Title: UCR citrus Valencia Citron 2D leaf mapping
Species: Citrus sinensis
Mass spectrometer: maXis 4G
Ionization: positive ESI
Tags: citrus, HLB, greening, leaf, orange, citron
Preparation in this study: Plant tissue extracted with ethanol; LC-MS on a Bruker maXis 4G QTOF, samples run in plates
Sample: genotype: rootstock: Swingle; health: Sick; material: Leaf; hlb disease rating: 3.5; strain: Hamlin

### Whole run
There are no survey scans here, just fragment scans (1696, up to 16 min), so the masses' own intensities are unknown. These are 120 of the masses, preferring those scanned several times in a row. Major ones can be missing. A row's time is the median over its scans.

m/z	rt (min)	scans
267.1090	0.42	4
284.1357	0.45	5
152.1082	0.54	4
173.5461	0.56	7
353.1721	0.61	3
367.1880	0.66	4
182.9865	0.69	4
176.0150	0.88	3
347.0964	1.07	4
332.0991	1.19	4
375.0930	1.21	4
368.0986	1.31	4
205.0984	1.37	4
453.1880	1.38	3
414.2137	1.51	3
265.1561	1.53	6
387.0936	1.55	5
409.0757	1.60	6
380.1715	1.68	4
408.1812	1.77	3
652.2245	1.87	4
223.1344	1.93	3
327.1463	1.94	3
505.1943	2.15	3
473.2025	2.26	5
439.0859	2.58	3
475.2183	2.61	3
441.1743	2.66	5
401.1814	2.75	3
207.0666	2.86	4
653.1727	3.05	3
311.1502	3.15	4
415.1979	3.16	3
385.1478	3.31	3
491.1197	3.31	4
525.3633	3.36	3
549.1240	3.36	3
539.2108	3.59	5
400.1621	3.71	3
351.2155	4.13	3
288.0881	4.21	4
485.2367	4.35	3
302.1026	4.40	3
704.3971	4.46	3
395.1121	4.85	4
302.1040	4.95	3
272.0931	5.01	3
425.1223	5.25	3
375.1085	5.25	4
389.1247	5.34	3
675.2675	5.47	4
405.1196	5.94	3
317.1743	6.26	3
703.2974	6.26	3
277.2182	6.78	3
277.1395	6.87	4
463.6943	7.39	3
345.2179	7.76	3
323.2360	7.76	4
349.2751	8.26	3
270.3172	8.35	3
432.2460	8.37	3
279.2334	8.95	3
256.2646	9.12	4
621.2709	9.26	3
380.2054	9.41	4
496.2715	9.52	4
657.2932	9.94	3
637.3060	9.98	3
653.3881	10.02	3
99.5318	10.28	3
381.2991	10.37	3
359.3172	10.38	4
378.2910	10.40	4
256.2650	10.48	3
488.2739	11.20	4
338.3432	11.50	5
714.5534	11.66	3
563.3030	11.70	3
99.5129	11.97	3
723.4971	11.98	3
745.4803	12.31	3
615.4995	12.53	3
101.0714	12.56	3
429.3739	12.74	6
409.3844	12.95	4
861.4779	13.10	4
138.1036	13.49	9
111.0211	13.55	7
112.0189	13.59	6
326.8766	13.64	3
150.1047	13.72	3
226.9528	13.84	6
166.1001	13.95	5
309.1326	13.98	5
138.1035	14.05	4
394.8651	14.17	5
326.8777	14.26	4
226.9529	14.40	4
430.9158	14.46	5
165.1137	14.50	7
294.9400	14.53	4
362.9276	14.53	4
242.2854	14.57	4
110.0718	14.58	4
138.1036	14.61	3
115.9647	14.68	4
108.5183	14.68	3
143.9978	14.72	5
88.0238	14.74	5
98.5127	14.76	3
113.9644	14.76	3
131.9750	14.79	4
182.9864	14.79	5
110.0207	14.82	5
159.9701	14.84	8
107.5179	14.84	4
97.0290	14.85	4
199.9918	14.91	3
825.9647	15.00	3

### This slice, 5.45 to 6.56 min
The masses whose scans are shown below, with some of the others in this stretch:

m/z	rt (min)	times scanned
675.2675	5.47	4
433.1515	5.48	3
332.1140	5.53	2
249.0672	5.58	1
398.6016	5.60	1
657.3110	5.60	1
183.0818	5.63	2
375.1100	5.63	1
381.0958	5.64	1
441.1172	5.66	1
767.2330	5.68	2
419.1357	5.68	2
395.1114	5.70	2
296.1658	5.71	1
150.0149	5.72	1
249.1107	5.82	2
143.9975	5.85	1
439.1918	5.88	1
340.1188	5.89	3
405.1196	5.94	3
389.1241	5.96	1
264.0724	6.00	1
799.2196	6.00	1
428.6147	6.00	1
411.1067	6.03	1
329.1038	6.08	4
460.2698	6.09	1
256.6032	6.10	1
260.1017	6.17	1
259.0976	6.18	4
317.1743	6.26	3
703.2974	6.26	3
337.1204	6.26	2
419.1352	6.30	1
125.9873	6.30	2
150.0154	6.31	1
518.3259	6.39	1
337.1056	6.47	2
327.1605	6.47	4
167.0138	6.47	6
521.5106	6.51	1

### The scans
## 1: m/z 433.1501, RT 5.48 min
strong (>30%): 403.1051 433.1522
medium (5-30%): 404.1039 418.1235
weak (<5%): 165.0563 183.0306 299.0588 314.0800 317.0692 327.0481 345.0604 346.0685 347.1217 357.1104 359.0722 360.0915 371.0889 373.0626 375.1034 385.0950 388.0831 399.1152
Ion C22H25O9+, likely [M+H]+ of C22H24O9; structure open. (p = 0.92). Likely class: Flavonoids.
Candidates for C22H24O9 [M+H]+, with the chance of each: COc1c(O)ccc2c(C3OC(CO)C(O)C(O)C3O)c3cc(C)cc(O)c3c(O)c12: 0.13 | Agecorynin C, COc1cc(OC)c(-c2cc(=O)c3c(OC)c(OC)c(OC)c(OC)c3o2)cc1OC: 0.08 | other: 0.79
Peaks: m/z 345.0604 C17H13O8+ (loss of C5H12O) | m/z 403.1051 C20H19O9+ (loss of C2H6) | m/z 433.1522 precursor

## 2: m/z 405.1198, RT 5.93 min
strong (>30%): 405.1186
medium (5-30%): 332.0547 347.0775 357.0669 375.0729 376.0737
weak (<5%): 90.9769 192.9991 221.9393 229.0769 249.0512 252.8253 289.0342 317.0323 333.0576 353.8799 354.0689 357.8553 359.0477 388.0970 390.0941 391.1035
Ion C20H21O9+, likely [M+H]+ of C20H20O9; structure open. (p = 0.82). Likely class: Flavonoids.
Candidates for C20H20O9 [M+H]+, with the chance of each: COc1ccc(-c2oc3c(OC)c(OC)c(O)c(O)c3c(=O)c2OC)cc1OC: 0.21 | 5,4'-Dihydroxy-3,6,7,8,3'-pentamethoxyflavone, COc1cc(-c2oc3c(OC)c(OC)c(OC)c(O)c3c(=O)c2OC)ccc1O: 0.15 | 5,3'-dihydroxy-3,6,7,8,4'-pentamethoxyflavone, COc1ccc(-c2oc3c(OC)c(OC)c(OC)c(O)c3c(=O)c2OC)cc1O: 0.04 | other: 0.60
Peaks: m/z 192.9991 C5H5O8+ | m/z 289.0342 C14H9O7+ | m/z 347.0775 C17H15O8+ (loss of C3H6O) | m/z 375.0729 C18H15O9+ (loss of C2H6) | m/z 391.1035 C19H19O9+ (loss of CH2) | m/z 405.1186 precursor

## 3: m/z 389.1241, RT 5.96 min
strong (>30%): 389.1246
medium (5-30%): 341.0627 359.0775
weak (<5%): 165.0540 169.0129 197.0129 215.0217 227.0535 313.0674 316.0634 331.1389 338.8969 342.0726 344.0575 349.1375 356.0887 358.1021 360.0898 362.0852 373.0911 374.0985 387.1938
Level 3: C20H20O8 | [M+H]+ | 5-Demethylnobiletin or isomer | COc1ccc(-c2cc(=O)c3c(O)c(OC)c(OC)c(OC)c3o2)cc1OC Alternative with the same formula: 3'-Demethylnobiletin (COc1ccc(-c2cc(=O)c3c(OC)c(OC)c(OC)c(OC)c3o2)cc1O). Belongs to Phenylpropanoids and polyketides > Flavonoids.
Peaks: m/z 165.0540 C9H9O3+ | m/z 169.0129 C7H5O5+ | m/z 227.0535 C10H11O6+ | m/z 341.0627 C18H13O7+ | m/z 359.0775 C18H15O8+ (loss of C2H6) | m/z 373.0911 C19H17O8+ (loss of CH4) | m/z 389.1246 precursor

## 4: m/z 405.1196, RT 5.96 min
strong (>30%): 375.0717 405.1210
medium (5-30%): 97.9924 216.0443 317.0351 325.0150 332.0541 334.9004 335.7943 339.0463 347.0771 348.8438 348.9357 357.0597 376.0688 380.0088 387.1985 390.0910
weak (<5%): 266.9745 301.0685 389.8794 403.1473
Best ion formula, uncertain: C20H21O9+.

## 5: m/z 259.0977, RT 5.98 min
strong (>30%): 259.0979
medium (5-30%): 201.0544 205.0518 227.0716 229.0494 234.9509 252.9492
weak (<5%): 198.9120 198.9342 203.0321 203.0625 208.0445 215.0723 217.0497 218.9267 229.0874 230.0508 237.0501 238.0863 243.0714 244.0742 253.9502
Best ion formula, uncertain: C15H15O4+.

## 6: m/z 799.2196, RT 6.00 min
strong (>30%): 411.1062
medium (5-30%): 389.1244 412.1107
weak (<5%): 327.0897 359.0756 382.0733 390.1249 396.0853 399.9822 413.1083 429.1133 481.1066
Comes out with scan 3, and the two masses fit one molecule, C20H20O8, as [M+H]+ there and [2M+Na]+ here. That would make the ion C40H40NaO16+.
Peaks: m/z 389.1244 C20H21O8+

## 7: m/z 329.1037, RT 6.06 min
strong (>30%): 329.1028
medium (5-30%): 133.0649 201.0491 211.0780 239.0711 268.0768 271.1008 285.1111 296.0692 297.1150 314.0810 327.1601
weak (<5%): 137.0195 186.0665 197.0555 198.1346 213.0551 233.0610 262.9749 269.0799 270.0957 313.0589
Composition C18H17O6+; not identified further. A better scan would help confirm this.

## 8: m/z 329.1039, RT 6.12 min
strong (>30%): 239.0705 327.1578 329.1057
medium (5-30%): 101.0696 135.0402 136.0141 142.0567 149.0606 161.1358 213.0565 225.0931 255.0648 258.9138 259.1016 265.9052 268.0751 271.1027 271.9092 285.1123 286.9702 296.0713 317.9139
Losses from the precursor: CO2 to 285.1123. Low-mass fragments fit 101.0696 C4H9N2O+.

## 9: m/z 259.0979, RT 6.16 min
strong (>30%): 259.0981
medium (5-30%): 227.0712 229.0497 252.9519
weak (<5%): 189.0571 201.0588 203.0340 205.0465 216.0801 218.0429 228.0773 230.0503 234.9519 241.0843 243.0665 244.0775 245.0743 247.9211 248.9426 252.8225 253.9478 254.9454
Ion C15H15O4+, likely [M+H]+ of C15H14O4; structure open.

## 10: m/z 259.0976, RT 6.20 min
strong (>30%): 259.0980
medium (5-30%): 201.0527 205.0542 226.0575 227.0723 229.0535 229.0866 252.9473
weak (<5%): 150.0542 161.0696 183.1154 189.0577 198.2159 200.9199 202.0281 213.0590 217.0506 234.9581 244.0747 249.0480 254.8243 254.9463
Best ion formula, uncertain: C15H15O4+.

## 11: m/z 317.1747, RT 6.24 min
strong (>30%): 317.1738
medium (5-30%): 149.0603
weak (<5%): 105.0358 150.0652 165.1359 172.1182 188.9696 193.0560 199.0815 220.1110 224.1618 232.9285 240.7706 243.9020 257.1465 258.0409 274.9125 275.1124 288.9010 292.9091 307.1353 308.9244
Best ion formula, uncertain: C17H26NaO4+. A better scan would help confirm this.

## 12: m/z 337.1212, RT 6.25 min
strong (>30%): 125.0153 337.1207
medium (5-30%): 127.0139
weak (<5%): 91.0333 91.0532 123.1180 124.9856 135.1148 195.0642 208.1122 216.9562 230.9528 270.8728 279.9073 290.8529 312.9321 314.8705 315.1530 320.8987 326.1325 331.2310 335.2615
Likely Fenbuconazole, N#CC(CCc1ccc(Cl)cc1)(Cn1cncn1)c1ccccc1 (C19H17ClN4, [M+H]+). (p = 0.82).
Candidates for C19H17ClN4 [M+H]+, with the chance of each: Fenbuconazole, N#CC(CCc1ccc(Cl)cc1)(Cn1cncn1)c1ccccc1: 0.82 | other: 0.18
Peaks: m/z 91.0532 C7H7+ benzyl/tropylium | m/z 125.0153 C7H6Cl+ chlorobenzyl | m/z 208.1122 C15H14N+ | m/z 337.1207 precursor

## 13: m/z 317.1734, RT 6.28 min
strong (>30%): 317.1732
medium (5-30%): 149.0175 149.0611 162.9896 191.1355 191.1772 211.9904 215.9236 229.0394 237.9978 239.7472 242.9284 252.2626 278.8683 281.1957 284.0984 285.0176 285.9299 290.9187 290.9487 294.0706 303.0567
Best ion formula, uncertain: C17H26NaO4+. A better scan would help confirm this.

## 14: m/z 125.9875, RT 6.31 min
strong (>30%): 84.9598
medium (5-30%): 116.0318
Likely calcium adduct ion: CaC3H4NO2+. A better scan would help confirm this. (p = 0.79)

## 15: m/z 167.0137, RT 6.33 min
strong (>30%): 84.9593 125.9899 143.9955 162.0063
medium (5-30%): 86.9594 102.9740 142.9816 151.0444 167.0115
Reads as inorganic or metal-containing ion. (p = 0.80)

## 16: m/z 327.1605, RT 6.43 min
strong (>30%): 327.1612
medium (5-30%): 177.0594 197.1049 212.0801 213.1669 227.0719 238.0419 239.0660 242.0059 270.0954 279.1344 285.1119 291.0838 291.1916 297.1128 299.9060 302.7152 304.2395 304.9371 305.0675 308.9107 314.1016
Best ion formula, uncertain: C20H23O4+. A better scan would help confirm this.

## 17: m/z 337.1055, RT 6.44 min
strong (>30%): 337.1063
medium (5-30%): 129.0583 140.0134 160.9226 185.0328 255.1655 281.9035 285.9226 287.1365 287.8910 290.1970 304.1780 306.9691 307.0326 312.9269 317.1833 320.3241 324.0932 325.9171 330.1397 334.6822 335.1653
Best ion formula, uncertain: C18H18NaO5+. This ion alone may not settle the call.

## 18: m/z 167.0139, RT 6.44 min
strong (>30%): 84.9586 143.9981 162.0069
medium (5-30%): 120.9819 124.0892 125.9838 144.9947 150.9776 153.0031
Likely calcium adduct ion: CaC5H7N2O2+. A better scan would help confirm this. (p = 0.79)

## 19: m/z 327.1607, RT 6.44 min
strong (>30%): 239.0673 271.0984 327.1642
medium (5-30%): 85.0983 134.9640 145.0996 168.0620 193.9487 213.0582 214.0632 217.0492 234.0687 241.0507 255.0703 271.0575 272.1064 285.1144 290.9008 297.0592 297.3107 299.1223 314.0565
Losses from the precursor: C3H6 to 285.1144, C4H8 to 271.0984.

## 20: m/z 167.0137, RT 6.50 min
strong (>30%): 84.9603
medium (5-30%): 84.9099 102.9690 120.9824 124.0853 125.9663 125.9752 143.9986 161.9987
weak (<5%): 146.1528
Reads as inorganic or metal-containing ion. (p = 0.80)

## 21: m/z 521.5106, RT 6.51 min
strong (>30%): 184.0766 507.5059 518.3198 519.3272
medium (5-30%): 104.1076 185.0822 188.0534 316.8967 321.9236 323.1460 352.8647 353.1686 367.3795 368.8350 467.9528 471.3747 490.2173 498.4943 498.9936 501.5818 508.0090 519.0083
Low-mass fragments fit 104.1076 C5H14NO+. Possible markers: 104.1076 (choline).

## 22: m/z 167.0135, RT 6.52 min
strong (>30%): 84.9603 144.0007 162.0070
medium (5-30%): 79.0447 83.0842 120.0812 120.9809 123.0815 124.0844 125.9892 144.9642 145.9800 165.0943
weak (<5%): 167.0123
Likely manganese adduct ion: MnC6H10NO+. (p = 0.63)

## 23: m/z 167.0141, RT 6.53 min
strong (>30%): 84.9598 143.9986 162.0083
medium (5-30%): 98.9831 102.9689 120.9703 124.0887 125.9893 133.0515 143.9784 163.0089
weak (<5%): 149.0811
Likely manganese adduct ion: MnC6H10NO+. (p = 0.63)

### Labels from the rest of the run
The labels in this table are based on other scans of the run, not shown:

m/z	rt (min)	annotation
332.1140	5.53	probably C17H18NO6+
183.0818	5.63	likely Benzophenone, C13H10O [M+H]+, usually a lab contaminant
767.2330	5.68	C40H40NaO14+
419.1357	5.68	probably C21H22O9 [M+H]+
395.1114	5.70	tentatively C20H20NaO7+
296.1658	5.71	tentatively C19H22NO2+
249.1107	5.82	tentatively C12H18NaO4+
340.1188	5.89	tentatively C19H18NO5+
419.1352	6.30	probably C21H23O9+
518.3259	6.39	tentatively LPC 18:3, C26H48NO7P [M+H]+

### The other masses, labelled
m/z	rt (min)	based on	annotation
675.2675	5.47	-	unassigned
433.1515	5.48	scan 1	probably C22H24O9 [M+H]+
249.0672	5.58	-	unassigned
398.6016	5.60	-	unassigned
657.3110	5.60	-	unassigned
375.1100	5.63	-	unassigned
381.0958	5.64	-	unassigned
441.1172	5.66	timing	probably [M+Na]+ of the molecule that gives 419.1357 (C21H22O9)
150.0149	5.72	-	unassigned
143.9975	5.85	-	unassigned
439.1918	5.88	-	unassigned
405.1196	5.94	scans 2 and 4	probably C20H20O9 [M+H]+
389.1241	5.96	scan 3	tentatively 5-Demethylnobiletin or an isomer, C20H20O8 [M+H]+
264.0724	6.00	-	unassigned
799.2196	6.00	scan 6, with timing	probably [2M+Na]+ of the molecule that gives 389.1241 (tentatively 5-Demethylnobiletin or an isomer)
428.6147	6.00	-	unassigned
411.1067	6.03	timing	probably [M+Na]+ of the molecule that gives 389.1241 (tentatively 5-Demethylnobiletin or an isomer)
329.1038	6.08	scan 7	probably C18H17O6+
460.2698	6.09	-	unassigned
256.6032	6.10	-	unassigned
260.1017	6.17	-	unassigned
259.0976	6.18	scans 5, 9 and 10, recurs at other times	probably C15H14O4 [M+H]+ (perhaps background, or a peak's tail)
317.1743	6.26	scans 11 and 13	tentatively C17H26NaO4+
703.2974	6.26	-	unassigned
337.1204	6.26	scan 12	likely Fenbuconazole, C19H17ClN4 [M+H]+
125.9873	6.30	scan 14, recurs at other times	probably a calcium adduct ion (perhaps background, or a peak's tail)
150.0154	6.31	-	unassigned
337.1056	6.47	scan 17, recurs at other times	tentatively C18H18NaO5+ (perhaps background, or a peak's tail)
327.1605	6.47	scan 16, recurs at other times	tentatively C20H23O4+ (perhaps background, or a peak's tail)
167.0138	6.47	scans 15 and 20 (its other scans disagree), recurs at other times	probably an inorganic or metal-containing ion (perhaps background, or a peak's tail)
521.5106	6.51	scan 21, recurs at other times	unassigned (perhaps background, or a peak's tail)

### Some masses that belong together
- At 5.68 min, 2 masses probably come from one molecule, C21H22O9: 419.1357 [M+H]+ and 441.1172 [M+Na]+.
- At 5.96 min, 3 masses probably come from one molecule, tentatively 5-Demethylnobiletin or an isomer (C20H20O8): 389.1241 [M+H]+, 411.1067 [M+Na]+ and 799.2196 [2M+Na]+.